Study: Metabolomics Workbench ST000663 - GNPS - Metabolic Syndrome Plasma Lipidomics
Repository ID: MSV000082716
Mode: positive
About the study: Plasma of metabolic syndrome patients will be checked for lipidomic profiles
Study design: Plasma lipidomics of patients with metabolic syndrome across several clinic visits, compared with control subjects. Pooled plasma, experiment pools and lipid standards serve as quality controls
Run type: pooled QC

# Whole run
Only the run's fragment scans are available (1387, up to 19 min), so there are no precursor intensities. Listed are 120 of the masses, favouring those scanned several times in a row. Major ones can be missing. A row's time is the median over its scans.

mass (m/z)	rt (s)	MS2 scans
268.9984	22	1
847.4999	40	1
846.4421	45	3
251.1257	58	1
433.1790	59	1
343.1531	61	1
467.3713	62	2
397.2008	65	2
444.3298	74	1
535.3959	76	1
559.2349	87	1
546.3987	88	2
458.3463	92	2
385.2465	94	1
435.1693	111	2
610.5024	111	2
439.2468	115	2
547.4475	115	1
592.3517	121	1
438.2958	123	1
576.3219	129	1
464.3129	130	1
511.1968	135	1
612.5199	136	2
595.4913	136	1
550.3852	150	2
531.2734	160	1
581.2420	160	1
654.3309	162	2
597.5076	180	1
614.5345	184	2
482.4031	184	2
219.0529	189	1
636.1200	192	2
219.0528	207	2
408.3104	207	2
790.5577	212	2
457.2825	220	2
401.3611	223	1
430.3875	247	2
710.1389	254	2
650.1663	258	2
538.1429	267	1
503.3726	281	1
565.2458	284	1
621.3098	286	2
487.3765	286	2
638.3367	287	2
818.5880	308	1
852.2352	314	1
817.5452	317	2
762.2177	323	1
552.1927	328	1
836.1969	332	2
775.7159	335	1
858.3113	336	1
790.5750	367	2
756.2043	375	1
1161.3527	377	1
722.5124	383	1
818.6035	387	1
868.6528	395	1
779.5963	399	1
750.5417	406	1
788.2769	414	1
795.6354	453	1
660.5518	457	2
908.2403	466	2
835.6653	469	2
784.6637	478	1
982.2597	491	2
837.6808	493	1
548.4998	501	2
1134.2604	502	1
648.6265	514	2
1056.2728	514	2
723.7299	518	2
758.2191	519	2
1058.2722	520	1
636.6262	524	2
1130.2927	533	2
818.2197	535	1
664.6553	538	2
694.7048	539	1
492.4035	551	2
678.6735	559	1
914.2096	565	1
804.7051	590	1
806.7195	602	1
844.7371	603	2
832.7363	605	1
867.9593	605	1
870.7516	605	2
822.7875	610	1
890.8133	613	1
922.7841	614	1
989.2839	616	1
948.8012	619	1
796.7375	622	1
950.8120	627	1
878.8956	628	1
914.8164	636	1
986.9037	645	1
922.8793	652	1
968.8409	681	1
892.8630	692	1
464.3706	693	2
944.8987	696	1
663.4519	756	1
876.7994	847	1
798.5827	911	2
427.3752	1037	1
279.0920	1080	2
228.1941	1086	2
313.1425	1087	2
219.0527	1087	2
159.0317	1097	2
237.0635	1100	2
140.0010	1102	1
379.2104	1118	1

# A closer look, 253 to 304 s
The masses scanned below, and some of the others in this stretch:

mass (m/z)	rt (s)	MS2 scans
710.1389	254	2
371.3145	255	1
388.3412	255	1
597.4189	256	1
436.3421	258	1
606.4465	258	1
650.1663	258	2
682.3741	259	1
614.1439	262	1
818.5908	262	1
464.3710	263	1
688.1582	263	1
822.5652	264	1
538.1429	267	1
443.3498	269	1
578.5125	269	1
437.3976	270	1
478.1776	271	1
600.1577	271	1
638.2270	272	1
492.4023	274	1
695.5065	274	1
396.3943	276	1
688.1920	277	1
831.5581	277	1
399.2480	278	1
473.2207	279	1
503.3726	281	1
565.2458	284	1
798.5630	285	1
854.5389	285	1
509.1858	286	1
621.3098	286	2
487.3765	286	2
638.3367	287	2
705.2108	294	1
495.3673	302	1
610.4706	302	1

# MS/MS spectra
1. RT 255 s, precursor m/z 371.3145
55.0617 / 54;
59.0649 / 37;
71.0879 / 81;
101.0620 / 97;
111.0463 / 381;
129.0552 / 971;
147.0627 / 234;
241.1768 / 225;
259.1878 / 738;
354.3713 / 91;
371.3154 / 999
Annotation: Tentative composition C22H43O4+. A better scan would help confirm this.

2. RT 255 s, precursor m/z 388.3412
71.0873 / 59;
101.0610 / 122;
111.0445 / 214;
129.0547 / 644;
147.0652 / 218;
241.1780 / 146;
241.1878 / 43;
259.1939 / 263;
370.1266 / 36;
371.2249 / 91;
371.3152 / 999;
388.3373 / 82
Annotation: Tentative composition C22H46NO4+. Another ion of the same compound would help confirm this.
Fragment ions: 388.3373 C22H46NO4+ (precursor); 371.3152 C22H43O4+ loss of NH3; 147.0652 C6H11O4+; 129.0547 C6H9O3+; 111.0445 C6H7O2+

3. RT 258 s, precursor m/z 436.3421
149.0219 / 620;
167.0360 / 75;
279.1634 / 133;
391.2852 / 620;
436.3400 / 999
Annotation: Tentative composition C26H46NO4+. Another ion of the same compound would help confirm this.

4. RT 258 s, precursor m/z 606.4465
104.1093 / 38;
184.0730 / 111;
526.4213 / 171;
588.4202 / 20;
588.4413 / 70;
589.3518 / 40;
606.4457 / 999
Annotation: C32H65NO7P+; most likely C32H64NO7P as [M+H]+. No structure assigned. Class: Glycerophospholipids.
Fragment ions: 606.4457 C32H65NO7P+ (precursor); 588.4413 C32H63NO6P+ loss of H2O; 526.4213 C27H61NO6P+ loss of C5H4O; 184.0730 C5H15NO4P+

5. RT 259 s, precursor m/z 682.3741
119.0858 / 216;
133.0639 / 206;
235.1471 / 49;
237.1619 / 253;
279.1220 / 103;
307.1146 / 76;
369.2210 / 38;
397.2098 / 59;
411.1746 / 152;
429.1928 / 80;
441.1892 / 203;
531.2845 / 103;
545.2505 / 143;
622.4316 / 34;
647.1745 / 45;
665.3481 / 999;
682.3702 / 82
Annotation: Losses from the precursor: NH3 to 665.3481. By mass alone: 119.0858 C9H11+.

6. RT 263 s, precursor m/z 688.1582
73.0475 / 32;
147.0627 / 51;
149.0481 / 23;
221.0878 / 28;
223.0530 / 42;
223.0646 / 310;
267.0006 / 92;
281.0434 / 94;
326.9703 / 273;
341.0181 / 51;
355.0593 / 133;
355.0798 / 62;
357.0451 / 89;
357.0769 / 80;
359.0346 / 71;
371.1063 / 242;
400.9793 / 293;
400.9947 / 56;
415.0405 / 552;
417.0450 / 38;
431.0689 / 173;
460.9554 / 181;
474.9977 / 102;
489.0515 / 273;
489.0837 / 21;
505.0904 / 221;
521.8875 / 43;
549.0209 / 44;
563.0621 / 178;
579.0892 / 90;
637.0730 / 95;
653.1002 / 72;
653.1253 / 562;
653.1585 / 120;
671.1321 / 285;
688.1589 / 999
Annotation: Losses from the precursor: NH3 to 671.1321, H2O + NH3 to 653.1253.

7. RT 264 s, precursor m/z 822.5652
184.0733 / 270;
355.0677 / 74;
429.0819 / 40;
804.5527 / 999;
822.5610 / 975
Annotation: C46H81NO9P+; most likely C46H80NO9P as [M+H]+. No structure assigned. Class: Glycerophospholipids.
Fragment ions: 822.5610 C46H81NO9P+ (precursor); 804.5527 C46H79NO8P+ loss of H2O; 184.0733 C5H15NO4P+

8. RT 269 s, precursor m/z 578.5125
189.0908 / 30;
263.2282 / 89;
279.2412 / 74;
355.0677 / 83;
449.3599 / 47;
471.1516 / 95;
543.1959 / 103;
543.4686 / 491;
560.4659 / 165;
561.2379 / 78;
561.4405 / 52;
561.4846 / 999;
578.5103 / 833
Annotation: Tentative composition C36H68NO4+. A better scan would help confirm this.
Candidates for C36H64O4 [M+NH4]+, with the chance of each: 0.10 CCCCCCC1C=CC(CCCCCCCC(=O)O)C(C=CCCCCCCCC(=O)O)C1CCCCCC; 0.90 none of these
Fragment ions: 578.5103 C36H68NO4+ (precursor); 561.4846 C36H65O4+ loss of NH3; 449.3599 C28H49O4+

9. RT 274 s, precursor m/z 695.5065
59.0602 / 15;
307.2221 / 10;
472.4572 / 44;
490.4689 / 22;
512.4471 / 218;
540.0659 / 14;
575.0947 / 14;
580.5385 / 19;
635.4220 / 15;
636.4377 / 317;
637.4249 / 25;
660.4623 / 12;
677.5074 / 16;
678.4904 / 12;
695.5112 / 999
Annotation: [M+Na]+ of SM 32:2;O2, C37H73N2O6P.
Fragment ions: 695.5112 C37H73N2NaO6P+ (precursor); 636.4377 C34H64NNaO6P+ loss of C3H9N; 512.4471 C34H58NO2+; 59.0602 C2H7N2+

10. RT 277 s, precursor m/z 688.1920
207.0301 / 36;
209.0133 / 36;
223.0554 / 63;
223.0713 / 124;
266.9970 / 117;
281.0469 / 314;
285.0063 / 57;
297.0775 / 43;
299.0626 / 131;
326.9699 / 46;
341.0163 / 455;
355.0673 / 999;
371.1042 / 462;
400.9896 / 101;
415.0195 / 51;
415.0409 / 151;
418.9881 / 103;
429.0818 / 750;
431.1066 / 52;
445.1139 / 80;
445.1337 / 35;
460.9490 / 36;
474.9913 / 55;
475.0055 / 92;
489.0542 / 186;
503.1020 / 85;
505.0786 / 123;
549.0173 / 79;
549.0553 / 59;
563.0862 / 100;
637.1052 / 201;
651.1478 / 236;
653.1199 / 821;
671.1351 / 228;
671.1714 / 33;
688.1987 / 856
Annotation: Likely siloxane background ion.

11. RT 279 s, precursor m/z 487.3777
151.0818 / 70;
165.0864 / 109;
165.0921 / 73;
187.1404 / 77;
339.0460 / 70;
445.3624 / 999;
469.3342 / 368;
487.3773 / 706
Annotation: Tentative composition C31H51O4+. A better scan would help confirm this. Much of the strong signal is not assigned to this ion.

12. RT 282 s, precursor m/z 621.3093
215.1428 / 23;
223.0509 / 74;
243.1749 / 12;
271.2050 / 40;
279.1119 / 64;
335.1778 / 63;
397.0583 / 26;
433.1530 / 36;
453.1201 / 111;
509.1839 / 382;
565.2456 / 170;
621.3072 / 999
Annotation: C33H51O7P2+; most likely C33H50O7P2 as [M+H]+. No structure assigned. Class: Benzene and substituted derivatives.
Fragment ions: 621.3072 C33H51O7P2+ (precursor); 565.2456 C29H43O7P2+ loss of C4H8; 509.1839 C25H35O7P2+; 453.1201 C21H27O7P2+; 433.1530 C19H31O7P2+; 397.0583 C17H19O7P2+; 279.1119 C8H25O6P2+; 271.2050 C19H27O+; 223.0509 C11H12O3P+; 215.1428 C15H19O+

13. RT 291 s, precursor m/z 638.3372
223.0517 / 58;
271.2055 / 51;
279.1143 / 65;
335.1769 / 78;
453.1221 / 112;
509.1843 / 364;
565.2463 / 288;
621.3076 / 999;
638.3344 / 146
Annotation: Elutes with scan 12, and together they fit one molecule, C33H50O7P2, as [M+H]+ there and [M+NH4]+ here. That would make the ion C33H54NO7P2+.
Candidates for C33H50O7P2 [M+NH4]+, with the chance of each: 0.39 CC(C)(C)c1ccc(OP2OCC3(CO2)COP(=O)(Oc2ccc(C(C)(C)C)cc2C(C)(C)C)OC3)c(C(C)(C)C)c1; 0.61 none of these
Fragment ions: 638.3344 C33H54NO7P2+ (precursor); 621.3076 C33H51O7P2+ loss of NH3; 565.2463 C29H43O7P2+ loss of C4H11N; 509.1843 C25H35O7P2+; 453.1221 C21H27O7P2+; 335.1769 C19H28O3P+; 279.1143 C15H20O3P+; 271.2055 C19H27O+; 223.0517 C11H12O3P+

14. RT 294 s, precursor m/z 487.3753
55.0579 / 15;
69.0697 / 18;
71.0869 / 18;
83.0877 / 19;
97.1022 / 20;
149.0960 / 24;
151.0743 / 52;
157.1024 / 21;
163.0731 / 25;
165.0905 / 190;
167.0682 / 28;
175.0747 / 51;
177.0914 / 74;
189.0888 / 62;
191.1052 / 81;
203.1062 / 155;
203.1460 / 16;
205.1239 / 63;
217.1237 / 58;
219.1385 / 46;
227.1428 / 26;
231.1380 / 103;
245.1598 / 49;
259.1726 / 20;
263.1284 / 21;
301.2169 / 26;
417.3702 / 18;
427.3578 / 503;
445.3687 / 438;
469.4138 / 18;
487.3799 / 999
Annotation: The ion is C31H51O4+. Class: Prenol lipids.
Fragment ions: 487.3799 C31H51O4+ (precursor); 445.3687 C29H49O3+ loss of C2H2O; 427.3578 C29H47O2+ loss of C2H4O2; 301.2169 C20H29O2+; 263.1284 C15H19O4+; 231.1380 C15H19O2+; 227.1428 C16H19O+; 219.1385 C14H19O2+; 203.1062 C13H15O2+; 177.0914 C11H13O2+; 175.0747 C11H11O2+; 165.0905 C10H13O2+; 151.0743 C9H11O2+; 149.0960 C10H13O+

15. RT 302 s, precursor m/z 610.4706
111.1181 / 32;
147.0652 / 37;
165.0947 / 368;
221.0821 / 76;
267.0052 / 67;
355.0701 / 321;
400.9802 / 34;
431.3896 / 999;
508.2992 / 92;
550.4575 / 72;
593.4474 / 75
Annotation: C35H64NO7+; most likely C35H60O7 as [M+NH4]+. No structure assigned. A better scan would help confirm this.
Candidates for C35H60O7 [M+NH4]+, with the chance of each: 0.33 Cc1c(C)c2c(c(C)c1OC1OC(CO)C(O)C(O)C1O)CCC(C)(CCCC(C)CCCC(C)CCCC(C)C)O2; 0.04 Cc1c(C)c2c(c(C)c1OC1OC(C(O)CO)C(O)C1O)CCC(C)(CCCC(C)CCCC(C)CCCC(C)C)O2; 0.63 none of these
Fragment ions: 431.3896 C29H51O2+; 221.0821 C12H13O4+

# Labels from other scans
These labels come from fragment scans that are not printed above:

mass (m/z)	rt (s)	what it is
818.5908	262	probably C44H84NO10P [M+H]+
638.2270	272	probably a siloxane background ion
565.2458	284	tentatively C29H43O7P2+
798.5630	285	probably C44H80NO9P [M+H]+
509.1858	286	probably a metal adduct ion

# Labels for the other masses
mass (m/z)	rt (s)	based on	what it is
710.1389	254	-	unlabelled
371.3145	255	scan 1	tentatively C22H43O4+
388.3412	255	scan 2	tentatively C22H46NO4+
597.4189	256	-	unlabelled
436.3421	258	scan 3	tentatively C26H46NO4+
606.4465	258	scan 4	probably C32H64NO7P [M+H]+
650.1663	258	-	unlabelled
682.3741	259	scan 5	unlabelled
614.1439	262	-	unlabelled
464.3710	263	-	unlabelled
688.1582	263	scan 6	unlabelled
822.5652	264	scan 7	probably C46H80NO9P [M+H]+
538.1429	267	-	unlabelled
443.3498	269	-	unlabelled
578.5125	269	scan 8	tentatively C36H68NO4+
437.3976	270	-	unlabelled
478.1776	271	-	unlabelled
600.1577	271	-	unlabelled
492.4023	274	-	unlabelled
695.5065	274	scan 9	SM 32:2;O2, C37H73N2O6P [M+Na]+
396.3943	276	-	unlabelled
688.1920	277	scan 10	probably a siloxane background ion
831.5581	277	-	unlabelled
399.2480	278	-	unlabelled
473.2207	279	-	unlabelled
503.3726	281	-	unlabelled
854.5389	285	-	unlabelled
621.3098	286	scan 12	probably C33H50O7P2 [M+H]+
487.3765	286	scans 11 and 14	tentatively C31H51O4+ (the spectrum may be mixed)
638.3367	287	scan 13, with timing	probably [M+NH4]+ of the molecule that gives 621.3098 (C33H50O7P2)
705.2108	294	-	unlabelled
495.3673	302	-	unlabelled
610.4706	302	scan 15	probably C35H60O7 [M+NH4]+

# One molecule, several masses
- At 286 s, 2 masses probably come from one molecule, C33H50O7P2: 621.3098 [M+H]+ and 638.3367 [M+NH4]+.